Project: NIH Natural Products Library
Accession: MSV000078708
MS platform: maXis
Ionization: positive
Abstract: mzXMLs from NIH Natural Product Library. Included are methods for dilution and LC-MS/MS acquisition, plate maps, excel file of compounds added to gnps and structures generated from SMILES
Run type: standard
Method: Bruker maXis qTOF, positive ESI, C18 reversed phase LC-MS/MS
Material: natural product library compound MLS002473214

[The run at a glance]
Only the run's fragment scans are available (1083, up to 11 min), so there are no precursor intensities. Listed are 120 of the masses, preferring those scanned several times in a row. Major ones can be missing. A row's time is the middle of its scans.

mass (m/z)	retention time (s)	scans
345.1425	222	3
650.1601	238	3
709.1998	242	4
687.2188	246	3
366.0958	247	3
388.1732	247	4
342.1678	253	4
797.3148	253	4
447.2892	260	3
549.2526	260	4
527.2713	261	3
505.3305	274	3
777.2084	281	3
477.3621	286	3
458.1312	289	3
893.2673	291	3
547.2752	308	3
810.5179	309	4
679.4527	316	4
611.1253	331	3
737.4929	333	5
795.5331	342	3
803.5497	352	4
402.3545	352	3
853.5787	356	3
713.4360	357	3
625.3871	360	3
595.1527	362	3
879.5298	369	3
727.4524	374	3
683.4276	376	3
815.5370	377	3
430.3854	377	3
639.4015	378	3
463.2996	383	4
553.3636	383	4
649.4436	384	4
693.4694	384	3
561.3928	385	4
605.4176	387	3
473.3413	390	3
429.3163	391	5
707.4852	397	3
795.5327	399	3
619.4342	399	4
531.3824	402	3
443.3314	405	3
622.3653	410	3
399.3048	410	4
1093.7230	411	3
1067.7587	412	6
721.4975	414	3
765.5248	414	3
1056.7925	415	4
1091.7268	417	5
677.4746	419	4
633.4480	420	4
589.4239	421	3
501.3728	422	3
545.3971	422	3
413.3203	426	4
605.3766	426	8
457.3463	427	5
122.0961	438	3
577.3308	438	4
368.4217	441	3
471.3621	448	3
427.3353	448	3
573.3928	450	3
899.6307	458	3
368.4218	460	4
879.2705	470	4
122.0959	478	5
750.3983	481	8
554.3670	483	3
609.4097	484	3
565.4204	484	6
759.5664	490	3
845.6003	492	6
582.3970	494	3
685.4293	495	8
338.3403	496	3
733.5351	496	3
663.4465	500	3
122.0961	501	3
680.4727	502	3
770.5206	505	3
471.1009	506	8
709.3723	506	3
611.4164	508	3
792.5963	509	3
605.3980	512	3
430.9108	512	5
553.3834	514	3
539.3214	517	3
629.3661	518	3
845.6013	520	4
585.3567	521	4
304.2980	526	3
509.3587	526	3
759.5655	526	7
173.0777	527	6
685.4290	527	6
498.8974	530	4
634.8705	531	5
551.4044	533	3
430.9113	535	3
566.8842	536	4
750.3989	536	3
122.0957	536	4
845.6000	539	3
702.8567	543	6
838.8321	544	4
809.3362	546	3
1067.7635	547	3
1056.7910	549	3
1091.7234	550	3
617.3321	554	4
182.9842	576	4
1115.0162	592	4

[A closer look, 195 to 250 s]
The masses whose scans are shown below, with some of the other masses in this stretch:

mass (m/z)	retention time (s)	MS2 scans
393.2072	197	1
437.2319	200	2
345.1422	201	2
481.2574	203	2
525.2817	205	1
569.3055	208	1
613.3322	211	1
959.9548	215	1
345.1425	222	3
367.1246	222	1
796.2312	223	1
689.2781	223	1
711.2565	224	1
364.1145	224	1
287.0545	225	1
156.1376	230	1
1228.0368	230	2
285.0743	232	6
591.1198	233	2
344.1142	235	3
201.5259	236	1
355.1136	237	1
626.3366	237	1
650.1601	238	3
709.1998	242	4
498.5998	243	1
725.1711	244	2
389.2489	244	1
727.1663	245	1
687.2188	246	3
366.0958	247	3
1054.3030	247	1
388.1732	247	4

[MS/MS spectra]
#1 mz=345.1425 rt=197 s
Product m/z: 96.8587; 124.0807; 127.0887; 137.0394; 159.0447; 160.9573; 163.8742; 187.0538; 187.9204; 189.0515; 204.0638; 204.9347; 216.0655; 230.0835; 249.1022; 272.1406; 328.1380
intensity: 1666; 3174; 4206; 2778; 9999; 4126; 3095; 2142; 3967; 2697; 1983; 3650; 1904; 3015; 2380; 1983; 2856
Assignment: [M+H]+ of C18H20N2O5; a weak lead is Cc1cc(=O)oc2cc(OCC(=O)N3CCC(C(N)=O)CC3)ccc12 or something close to it. A better scan would help confirm this. Estimated probability 0.69.
Ranked candidates for C18H20N2O5 [M+H]+: Cc1cc(=O)oc2cc(OCC(=O)N3CCC(C(N)=O)CC3)ccc12: 35% | Cc1cc(=O)oc2cc(OCC(=O)N3CCCCC3C(N)=O)ccc12: 6% | not listed: 59%
Peak formulas, by exact mass: 127.0887: C6H11N2O+ | 159.0447: C10H7O2+ | 189.0515: C6H9N2O5+ | 204.0638: C11H10NO3+ | 216.0655: C12H10NO3+ | 230.0835: C13H12NO3+ | 249.1022: C16H13N2O+

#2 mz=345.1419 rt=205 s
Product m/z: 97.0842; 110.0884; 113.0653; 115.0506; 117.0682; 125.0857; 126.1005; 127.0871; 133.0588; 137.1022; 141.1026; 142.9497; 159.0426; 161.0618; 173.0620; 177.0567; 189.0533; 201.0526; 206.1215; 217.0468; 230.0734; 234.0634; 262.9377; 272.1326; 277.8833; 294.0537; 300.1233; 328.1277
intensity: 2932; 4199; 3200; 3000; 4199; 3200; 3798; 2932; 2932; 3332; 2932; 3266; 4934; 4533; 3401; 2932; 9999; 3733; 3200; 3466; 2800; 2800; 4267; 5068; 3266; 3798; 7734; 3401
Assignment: Likely Cc1cc(=O)oc2cc(OCC(=O)N3CCC(C(N)=O)CC3)ccc12 or a close isomer (C18H20N2O5, [M+H]+). Estimated probability 0.75. Class: Coumarins and derivatives.
Ranked candidates for C18H20N2O5 [M+H]+: Cc1cc(=O)oc2cc(OCC(=O)N3CCC(C(N)=O)CC3)ccc12: 43% | Cc1cc(=O)oc2cc(OCC(=O)N3CCCCC3C(N)=O)ccc12: 8% | not listed: 49%
Peak formulas, by exact mass: 115.0506: C4H7N2O2+ | 127.0871: C6H11N2O+ | 141.1026: C7H13N2O+ | 159.0426: C10H7O2+ | 161.0618: C10H9O2+ | 173.0620: C11H9O2+ | 177.0567: C10H9O3+ | 201.0526: C7H9N2O5+ | 300.1233: C17H18NO4+

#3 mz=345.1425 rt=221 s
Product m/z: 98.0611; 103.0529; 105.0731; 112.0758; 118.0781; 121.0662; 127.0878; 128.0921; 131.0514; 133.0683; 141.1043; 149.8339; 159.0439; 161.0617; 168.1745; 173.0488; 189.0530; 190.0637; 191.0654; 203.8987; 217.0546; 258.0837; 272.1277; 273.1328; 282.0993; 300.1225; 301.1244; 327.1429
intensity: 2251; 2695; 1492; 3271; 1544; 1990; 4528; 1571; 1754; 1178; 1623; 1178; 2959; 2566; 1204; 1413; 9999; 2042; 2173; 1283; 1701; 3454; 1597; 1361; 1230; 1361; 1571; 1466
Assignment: Best structure, with high confidence: Cc1cc(=O)oc2cc(OCC(=O)N3CCC(C(N)=O)CC3)ccc12 (C18H20N2O5, [M+H]+). Estimated probability 0.90.
Ranked candidates for C18H20N2O5 [M+H]+: Cc1cc(=O)oc2cc(OCC(=O)N3CCC(C(N)=O)CC3)ccc12: 90% | not listed: 10%
Peak formulas, by exact mass: 98.0611: C5H8NO+ | 103.0529: C8H7+ | 112.0758: C6H10NO+ | 121.0662: C8H9O+ | 127.0878: C6H11N2O+ (*N1CCC(C(N)=O)CC1) | 141.1043: C7H13N2O+ | 159.0439: C10H7O2+ (*c1ccc2c(C)cc(=O)oc2c1) | 161.0617: C10H9O2+ (*c1ccc2c(C)cc(=O)oc2c1) | 191.0654: C6H11N2O5+ | 272.1277: C16H18NO3+ | 300.1225: C17H18NO4+

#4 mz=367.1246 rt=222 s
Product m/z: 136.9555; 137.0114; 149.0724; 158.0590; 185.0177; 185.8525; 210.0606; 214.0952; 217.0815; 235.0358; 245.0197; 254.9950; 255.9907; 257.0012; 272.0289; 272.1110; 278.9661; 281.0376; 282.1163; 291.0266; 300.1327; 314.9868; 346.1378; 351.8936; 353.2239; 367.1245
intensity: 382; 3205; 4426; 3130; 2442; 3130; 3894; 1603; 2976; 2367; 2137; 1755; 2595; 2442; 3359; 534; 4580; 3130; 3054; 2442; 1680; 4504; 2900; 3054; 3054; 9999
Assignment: Comes out with scan 3, and the two masses fit one molecule, C18H20N2O5, as [M+H]+ there and [M+Na]+ here. That would make the ion C18H20N2NaO5+.

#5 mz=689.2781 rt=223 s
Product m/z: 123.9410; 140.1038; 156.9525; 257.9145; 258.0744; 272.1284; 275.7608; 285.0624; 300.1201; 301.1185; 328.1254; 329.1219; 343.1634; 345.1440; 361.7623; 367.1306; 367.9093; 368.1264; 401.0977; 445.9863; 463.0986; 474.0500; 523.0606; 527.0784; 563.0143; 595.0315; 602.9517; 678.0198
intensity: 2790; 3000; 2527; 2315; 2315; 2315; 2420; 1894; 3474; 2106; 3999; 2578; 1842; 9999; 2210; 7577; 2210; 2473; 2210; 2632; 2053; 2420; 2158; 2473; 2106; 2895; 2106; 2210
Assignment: Comes out with scan 3, and the two masses fit one molecule, C18H20N2O5, as [M+H]+ there and [2M+H]+ here. [2M+H]+ of C18H20N2O5, probably Cc1cc(=O)oc2cc(OCC(=O)N3CCC(C(N)=O)CC3)ccc12. Another ion of the same compound would help confirm this. Estimated probability 0.72.
Peak formulas, by exact mass: 272.1284: C16H18NO3+ | 300.1201: C12H18N3O6+ | 328.1254: C11H22NO10+ | 463.0986: C25H19O9+

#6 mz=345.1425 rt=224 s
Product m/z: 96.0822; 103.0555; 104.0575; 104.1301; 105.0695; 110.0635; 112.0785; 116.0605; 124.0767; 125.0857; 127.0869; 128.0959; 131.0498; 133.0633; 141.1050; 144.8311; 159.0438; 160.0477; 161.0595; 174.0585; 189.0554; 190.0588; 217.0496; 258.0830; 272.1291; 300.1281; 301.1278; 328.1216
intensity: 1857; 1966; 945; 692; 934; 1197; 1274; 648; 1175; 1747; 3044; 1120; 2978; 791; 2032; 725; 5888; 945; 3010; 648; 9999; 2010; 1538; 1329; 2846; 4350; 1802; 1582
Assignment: Likely Cc1cc(=O)oc2cc(OCC(=O)N3CCC(C(N)=O)CC3)ccc12 or a close isomer (C18H20N2O5, [M+H]+). Estimated probability 0.87.
Ranked candidates for C18H20N2O5 [M+H]+: Cc1cc(=O)oc2cc(OCC(=O)N3CCC(C(N)=O)CC3)ccc12: 48% | not listed: 52%
Peak formulas, by exact mass: 96.0822: C6H10N+ | 103.0555: C8H7+ | 105.0695: C8H9+ | 124.0767: C7H10NO+ | 127.0869: C6H11N2O+ | 131.0498: C9H7O+ | 133.0633: C9H9O+ | 159.0438: C10H7O2+ | 161.0595: C10H9O2+ | 189.0554: C11H9O3+ | 217.0496: C12H9O4+ | 272.1291: C16H18NO3+ | 328.1216: C18H18NO5+

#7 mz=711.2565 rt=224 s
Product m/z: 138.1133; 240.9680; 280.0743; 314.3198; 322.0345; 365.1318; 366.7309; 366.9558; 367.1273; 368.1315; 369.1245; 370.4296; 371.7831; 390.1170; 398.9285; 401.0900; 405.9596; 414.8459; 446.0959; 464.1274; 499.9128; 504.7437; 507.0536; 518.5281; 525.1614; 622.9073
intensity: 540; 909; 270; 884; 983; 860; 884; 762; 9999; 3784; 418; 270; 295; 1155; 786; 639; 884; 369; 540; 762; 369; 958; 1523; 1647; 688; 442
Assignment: Elutes with scan 3, and together they fit one molecule, C18H20N2O5, as [M+H]+ there and [2M+Na]+ here. Likely Cc1cc(=O)oc2cc(OCC(=O)N3CCC(C(N)=O)CC3)ccc12 or a close isomer (C18H20N2O5, [2M+Na]+). Estimated probability 0.82. Class: Coumarins and derivatives. Another ion of the same compound would help confirm this.

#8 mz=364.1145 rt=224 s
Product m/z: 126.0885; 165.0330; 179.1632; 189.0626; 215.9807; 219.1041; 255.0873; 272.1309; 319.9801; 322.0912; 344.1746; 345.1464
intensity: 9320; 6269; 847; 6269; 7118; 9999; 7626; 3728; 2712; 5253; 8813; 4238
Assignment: Ion formula probably C19H19NNaO5+. Another ion of the same compound would help confirm this.

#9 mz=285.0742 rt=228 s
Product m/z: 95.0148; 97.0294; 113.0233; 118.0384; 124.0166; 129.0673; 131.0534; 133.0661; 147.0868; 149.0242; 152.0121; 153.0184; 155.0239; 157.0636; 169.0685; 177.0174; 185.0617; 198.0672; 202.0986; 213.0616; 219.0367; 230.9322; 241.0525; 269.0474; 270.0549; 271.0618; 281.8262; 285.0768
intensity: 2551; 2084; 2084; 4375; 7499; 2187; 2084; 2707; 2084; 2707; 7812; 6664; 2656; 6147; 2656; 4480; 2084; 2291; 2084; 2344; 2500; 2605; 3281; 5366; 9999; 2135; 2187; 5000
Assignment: C16H13O5+; most likely C16H12O5 as [M+H]+. No structure assigned. Estimated probability 0.83.
Peak formulas, by exact mass: 95.0148: C5H3O2+ | 97.0294: C5H5O2+ | 113.0233: C5H5O3+ | 133.0661: C9H9O+ | 149.0242: C8H5O3+ | 153.0184: C7H5O4+ | 157.0636: C11H9O+ | 177.0174: C9H5O4+ | 185.0617: C12H9O2+ | 241.0525: C14H9O4+ | 269.0474: C15H9O5+ | 271.0618: C15H11O5+ | 285.0768: precursor

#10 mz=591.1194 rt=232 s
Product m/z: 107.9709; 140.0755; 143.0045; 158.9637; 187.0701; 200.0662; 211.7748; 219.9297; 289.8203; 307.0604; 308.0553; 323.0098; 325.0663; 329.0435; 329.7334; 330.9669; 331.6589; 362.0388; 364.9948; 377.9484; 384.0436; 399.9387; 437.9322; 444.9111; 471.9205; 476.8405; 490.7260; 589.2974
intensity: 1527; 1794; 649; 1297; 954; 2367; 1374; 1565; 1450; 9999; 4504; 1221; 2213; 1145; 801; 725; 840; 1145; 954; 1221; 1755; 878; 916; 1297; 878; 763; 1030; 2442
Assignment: Elutes with scan 9, and together they fit one molecule, C16H12O5, as [M+H]+ there and [2M+Na]+ here. Without that clue: No confident formula. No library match.

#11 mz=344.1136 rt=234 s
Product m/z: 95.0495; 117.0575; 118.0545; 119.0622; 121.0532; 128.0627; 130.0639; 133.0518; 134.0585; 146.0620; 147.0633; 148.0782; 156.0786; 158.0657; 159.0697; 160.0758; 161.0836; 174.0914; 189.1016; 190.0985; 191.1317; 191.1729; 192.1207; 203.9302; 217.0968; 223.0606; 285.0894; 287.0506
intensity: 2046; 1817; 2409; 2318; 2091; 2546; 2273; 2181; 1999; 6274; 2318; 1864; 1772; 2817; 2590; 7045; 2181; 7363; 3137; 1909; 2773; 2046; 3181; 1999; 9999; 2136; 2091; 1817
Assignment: Likely O=C(Nc1cccc(Cl)c1)N1CC2CC(C1)c1cccc(=O)n1C2 or a close isomer (C18H18ClN3O2, [M+H]+). Estimated probability 0.75.
Ranked candidates for C18H18ClN3O2 [M+H]+: O=C(Nc1cccc(Cl)c1)N1CC2CC(C1)c1cccc(=O)n1C2: 42% | O=C(Nc1ccc(Cl)cc1)N1CC2CC(C1)c1cccc(=O)n1C2: 27% | O=C(Nc1ccccc1Cl)N1CC2CC(C1)c1cccc(=O)n1C2: 4% | not listed: 27%
Peak formulas, by exact mass: 95.0495: C6H7O+ | 121.0532: C4H10ClN2+ | 130.0639: C9H8N+ | 133.0518: C5H10ClN2+ | 146.0620: C9H8NO+ | 156.0786: C6H10N3O2+ | 159.0697: C7H12ClN2+ | 160.0758: C10H10NO+ | 174.0914: C11H12NO+ | 189.1016: C11H13N2O+ | 217.0968: C12H13N2O2+

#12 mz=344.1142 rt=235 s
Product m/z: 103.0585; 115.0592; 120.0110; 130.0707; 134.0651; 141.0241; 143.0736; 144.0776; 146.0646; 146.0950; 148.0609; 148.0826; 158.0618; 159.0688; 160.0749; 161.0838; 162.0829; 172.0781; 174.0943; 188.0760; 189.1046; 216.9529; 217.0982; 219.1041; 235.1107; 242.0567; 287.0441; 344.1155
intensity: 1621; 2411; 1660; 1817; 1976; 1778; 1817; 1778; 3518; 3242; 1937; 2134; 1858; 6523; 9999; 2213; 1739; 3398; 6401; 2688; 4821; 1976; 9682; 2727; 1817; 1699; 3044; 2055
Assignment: Likely O=C(Nc1cccc(Cl)c1)N1CC2CC(C1)c1cccc(=O)n1C2 or a close isomer (C18H18ClN3O2, [M+H]+).

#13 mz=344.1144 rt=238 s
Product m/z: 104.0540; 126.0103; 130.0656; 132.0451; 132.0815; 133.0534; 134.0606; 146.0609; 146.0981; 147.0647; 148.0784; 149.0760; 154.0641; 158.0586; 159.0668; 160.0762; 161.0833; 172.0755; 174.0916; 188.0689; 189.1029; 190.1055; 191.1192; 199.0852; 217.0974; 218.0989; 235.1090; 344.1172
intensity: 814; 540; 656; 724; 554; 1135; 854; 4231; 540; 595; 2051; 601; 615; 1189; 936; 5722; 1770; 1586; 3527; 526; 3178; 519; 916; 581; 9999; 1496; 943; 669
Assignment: [M+H]+ of C18H18ClN3O2; a weak lead is O=C(Nc1ccc(Cl)cc1)N1CC2CC(C1)c1cccc(=O)n1C2 or something close to it. Estimated probability 0.52. Class: Lupin alkaloids.
Ranked candidates for C18H18ClN3O2 [M+H]+: O=C(Nc1ccc(Cl)cc1)N1CC2CC(C1)c1cccc(=O)n1C2: 18% | O=C(Nc1cccc(Cl)c1)N1CC2CC(C1)c1cccc(=O)n1C2: 11% | O=C(Nc1ccccc1Cl)N1CC2CC(C1)c1cccc(=O)n1C2: 4% | not listed: 67%
Peak formulas, by exact mass: 126.0103: C6H5ClN+ | 130.0656: C9H8N+ | 132.0451: C8H6NO+ | 132.0815: C9H10N+ | 133.0534: C5H10ClN2+ | 134.0606: C8H8NO+ | 146.0609: C9H8NO+ | 146.0981: C10H12N+ | 160.0762: C10H10NO+ | 172.0755: C11H10NO+ | 174.0916: C11H12NO+ | 188.0689: C11H10NO2+ | 191.1192: C11H15N2O+ | 199.0852: C12H11N2O+ | 217.0974: C12H13N2O2+ | 344.1172: precursor

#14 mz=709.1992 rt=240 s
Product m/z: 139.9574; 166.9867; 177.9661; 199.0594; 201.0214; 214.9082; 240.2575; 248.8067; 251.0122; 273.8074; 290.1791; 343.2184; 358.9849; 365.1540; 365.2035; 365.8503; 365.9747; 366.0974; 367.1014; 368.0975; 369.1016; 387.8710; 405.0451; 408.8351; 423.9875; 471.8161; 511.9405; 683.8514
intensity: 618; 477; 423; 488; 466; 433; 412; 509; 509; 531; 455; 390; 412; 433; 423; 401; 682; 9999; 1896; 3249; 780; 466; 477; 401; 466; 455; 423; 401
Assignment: [2M+Na]+ of C18H18ClN3O2; a weak lead is O=C(Nc1ccc(Cl)cc1)N1CC2CC(C1)c1cccc(=O)n1C2 or something close to it. Another ion of the same compound would help confirm this. Estimated probability 0.51.

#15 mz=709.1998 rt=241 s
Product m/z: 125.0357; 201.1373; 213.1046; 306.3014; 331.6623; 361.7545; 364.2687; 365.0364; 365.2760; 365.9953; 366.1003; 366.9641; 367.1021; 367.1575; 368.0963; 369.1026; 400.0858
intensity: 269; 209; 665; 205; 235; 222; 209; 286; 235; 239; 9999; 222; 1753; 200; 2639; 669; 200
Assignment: C36H36Cl2N6NaO4+; most likely C18H18ClN3O2 as [2M+Na]+. No structure assigned. Another ion of the same compound would help confirm this. Estimated probability 0.80.

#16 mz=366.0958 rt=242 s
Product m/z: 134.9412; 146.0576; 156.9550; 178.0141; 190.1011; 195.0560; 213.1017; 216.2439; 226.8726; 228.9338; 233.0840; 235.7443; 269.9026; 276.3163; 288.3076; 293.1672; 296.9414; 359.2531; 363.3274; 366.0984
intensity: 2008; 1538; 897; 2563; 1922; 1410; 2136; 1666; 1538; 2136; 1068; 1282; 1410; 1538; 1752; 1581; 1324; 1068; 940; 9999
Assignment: Ion formula C18H18ClN3NaO2+; adduct and structure open. Another ion of the same compound would help confirm this.

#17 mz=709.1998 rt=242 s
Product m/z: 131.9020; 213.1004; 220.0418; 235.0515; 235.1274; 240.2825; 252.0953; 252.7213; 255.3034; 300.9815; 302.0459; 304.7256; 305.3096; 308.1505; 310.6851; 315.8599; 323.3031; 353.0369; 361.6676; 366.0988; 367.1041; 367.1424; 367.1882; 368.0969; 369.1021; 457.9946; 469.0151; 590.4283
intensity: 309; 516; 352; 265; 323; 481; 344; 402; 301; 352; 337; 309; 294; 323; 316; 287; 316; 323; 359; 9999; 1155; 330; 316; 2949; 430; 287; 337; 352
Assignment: [2M+Na]+ of C18H18ClN3O2; a weak lead is O=C(Nc1ccc(Cl)cc1)N1CC2CC(C1)c1cccc(=O)n1C2 or something close to it. Another ion of the same compound would help confirm this. Estimated probability 0.51.

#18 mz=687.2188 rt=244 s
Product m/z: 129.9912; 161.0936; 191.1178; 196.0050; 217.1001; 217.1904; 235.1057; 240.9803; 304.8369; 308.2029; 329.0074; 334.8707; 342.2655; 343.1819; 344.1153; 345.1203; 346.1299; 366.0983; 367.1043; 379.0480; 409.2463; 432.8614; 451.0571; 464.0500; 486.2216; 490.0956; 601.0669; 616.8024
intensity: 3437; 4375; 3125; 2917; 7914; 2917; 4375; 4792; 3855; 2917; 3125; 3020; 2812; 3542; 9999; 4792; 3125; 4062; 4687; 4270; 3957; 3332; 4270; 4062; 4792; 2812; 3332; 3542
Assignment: Comes out with scan 14, and the two masses fit one molecule, C18H18ClN3O2, as [2M+Na]+ there and [2M+H]+ here. Without that clue: The ion at 344.1153 would be the monomer if this is a proton-bound dimer. Tentative formulas, best first: C24H39N4O19+ 0.13. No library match.

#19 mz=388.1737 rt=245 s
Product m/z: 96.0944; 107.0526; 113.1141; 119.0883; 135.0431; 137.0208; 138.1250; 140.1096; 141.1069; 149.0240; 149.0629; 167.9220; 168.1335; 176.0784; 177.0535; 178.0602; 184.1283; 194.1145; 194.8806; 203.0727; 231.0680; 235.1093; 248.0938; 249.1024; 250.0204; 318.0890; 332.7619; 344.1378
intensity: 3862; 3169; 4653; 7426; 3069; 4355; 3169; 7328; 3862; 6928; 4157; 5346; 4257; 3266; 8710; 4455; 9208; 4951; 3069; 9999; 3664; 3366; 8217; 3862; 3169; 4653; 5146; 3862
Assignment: [M+H]+ of C21H25NO6; a weak lead is Cc1cc(=O)oc2cc(OC(C)C(=O)NCC3CCC(C(=O)O)CC3)ccc12 or something close to it. Some main peaks are unassigned, so the spectrum may be mixed.

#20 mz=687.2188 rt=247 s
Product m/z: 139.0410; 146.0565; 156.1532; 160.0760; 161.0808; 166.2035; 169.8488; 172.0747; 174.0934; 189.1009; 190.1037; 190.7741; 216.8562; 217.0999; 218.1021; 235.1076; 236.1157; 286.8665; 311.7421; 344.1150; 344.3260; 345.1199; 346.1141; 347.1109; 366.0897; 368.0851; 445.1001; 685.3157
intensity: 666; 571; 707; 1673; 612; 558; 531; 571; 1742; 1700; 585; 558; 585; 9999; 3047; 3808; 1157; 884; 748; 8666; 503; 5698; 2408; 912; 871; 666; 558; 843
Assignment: Elutes with scan 14, and together they fit one molecule, C18H18ClN3O2, as [2M+Na]+ there and [2M+H]+ here. Going by this scan only: The ion at 344.1150 would be the monomer if this is a proton-bound dimer. Tentative formulas, best first: C24H39N4O19+ 0.13. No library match.

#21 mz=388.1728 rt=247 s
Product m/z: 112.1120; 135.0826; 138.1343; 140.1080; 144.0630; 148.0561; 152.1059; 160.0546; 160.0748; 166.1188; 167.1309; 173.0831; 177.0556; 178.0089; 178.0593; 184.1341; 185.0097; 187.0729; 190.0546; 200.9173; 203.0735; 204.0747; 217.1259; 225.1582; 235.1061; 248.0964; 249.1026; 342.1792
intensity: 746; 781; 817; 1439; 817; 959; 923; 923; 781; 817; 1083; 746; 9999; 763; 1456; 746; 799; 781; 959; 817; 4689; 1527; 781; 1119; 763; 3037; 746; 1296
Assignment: [M+H]+ of C21H25NO6, probably Cc1cc(=O)oc2cc(OC(C)C(=O)NCC3CCC(C(=O)O)CC3)ccc12. Estimated probability 0.82.
Ranked candidates for C21H25NO6 [M+H]+: Cc1cc(=O)oc2cc(OC(C)C(=O)NCC3CCC(C(=O)O)CC3)ccc12: 82% | not listed: 18%
Peak formulas, by exact mass: 112.1120: C7H14N+ | 135.0826: C9H11O+ | 140.1080: C8H14NO+ | 152.1059: C9H14NO+ | 160.0748: C10H10NO+ | 173.0831: C8H13O4+ | 177.0556: C10H9O3+ (*Oc1ccc2c(C)cc(=O)oc2c1) | 184.1341: C10H18NO2+ | 185.0097: C7H5O6+

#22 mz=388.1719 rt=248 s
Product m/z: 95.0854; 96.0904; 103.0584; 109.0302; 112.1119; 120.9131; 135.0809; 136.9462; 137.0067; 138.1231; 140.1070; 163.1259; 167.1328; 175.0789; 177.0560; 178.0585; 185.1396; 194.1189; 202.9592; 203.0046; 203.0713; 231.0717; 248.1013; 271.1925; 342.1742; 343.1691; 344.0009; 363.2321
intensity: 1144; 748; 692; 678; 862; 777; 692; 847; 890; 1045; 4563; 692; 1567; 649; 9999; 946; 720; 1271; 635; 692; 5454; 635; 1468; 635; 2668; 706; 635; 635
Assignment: [M+H]+ of C21H25NO6; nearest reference Cc1cc(=O)oc2cc(OC(C)C(=O)NCC3CCC(C(=O)O)CC3)ccc12, or a close isomer.
Peak formulas, by exact mass: 95.0854: C7H11+ | 112.1119: C7H14N+ | 135.0809: C9H11O+ | 140.1070: C8H14NO+ | 177.0560: C10H9O3+ | 194.1189: C11H16NO2+ | 203.0713: C12H11O3+ | 342.1742: C20H24NO4+

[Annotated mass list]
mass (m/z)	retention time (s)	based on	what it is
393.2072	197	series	likely a PEG-type polymer or detergent, one of a series 44.026 Da apart in neutral mass
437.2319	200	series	likely a PEG-type polymer or detergent, one of a series 44.026 Da apart in neutral mass
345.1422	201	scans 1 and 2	likely Cc1cc(=O)oc2cc(OCC(=O)N3CCC(C(N)=O)CC3)ccc12 or an isomer, C18H20N2O5 [M+H]+
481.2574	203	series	likely a PEG-type polymer or detergent, one of a series 44.026 Da apart in neutral mass
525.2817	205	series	likely a PEG-type polymer or detergent, one of a series 44.026 Da apart in neutral mass
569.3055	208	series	likely a PEG-type polymer or detergent, one of a series 44.026 Da apart in neutral mass
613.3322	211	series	likely a PEG-type polymer or detergent, one of a series 44.026 Da apart in neutral mass
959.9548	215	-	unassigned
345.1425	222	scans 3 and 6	Cc1cc(=O)oc2cc(OCC(=O)N3CCC(C(N)=O)CC3)ccc12, C18H20N2O5 [M+H]+
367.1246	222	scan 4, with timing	probably [M+Na]+ of the molecule that gives 345.1425 (Cc1cc(=O)oc2cc(OCC(=O)N3CCC(C(N)=O)CC3)ccc12)
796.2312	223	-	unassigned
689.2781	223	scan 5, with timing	probably [2M+H]+ of the molecule that gives 345.1425 (Cc1cc(=O)oc2cc(OCC(=O)N3CCC(C(N)=O)CC3)ccc12)
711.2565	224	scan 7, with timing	probably [2M+Na]+ of the molecule that gives 345.1425 (Cc1cc(=O)oc2cc(OCC(=O)N3CCC(C(N)=O)CC3)ccc12)
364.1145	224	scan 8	tentatively C19H19NNaO5+
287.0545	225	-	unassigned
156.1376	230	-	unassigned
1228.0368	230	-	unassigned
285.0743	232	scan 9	probably C16H12O5 [M+H]+
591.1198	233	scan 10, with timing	probably [2M+Na]+ of the molecule that gives 285.0743 (C16H12O5)
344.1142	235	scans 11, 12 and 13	likely O=C(Nc1cccc(Cl)c1)N1CC2CC(C1)c1cccc(=O)n1C2 or an isomer, C18H18ClN3O2 [M+H]+
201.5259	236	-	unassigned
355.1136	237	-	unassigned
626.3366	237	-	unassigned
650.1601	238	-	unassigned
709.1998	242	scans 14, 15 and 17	tentatively O=C(Nc1ccc(Cl)cc1)N1CC2CC(C1)c1cccc(=O)n1C2 or an isomer, C18H18ClN3O2 [2M+Na]+
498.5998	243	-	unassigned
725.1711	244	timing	probably [2M+K]+ of the molecule that gives 709.1998 (tentatively O=C(Nc1ccc(Cl)cc1)N1CC2CC(C1)c1cccc(=O)n1C2 or an isomer)
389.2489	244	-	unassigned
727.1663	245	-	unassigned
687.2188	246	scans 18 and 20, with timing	probably [2M+H]+ of the molecule that gives 709.1998 (tentatively O=C(Nc1ccc(Cl)cc1)N1CC2CC(C1)c1cccc(=O)n1C2 or an isomer)
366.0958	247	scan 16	probably C18H18ClN3NaO2+
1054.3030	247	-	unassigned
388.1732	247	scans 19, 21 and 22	likely Cc1cc(=O)oc2cc(OC(C)C(=O)NCC3CCC(C(=O)O)CC3)ccc12, C21H25NO6 [M+H]+

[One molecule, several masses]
- At 222 s, 4 masses probably come from one molecule, Cc1cc(=O)oc2cc(OCC(=O)N3CCC(C(N)=O)CC3)ccc12 (C18H20N2O5): 345.1425 [M+H]+, 367.1246 [M+Na]+, 689.2781 [2M+H]+ and 711.2565 [2M+Na]+.
- At 232 s, 2 masses probably come from one molecule, C16H12O5: 285.0743 [M+H]+ and 591.1198 [2M+Na]+.
- At 242 s, 3 masses probably come from one molecule, tentatively O=C(Nc1ccc(Cl)cc1)N1CC2CC(C1)c1cccc(=O)n1C2 or an isomer (C18H18ClN3O2): 709.1998 [2M+Na]+, 687.2188 [2M+H]+ and 725.1711 [2M+K]+.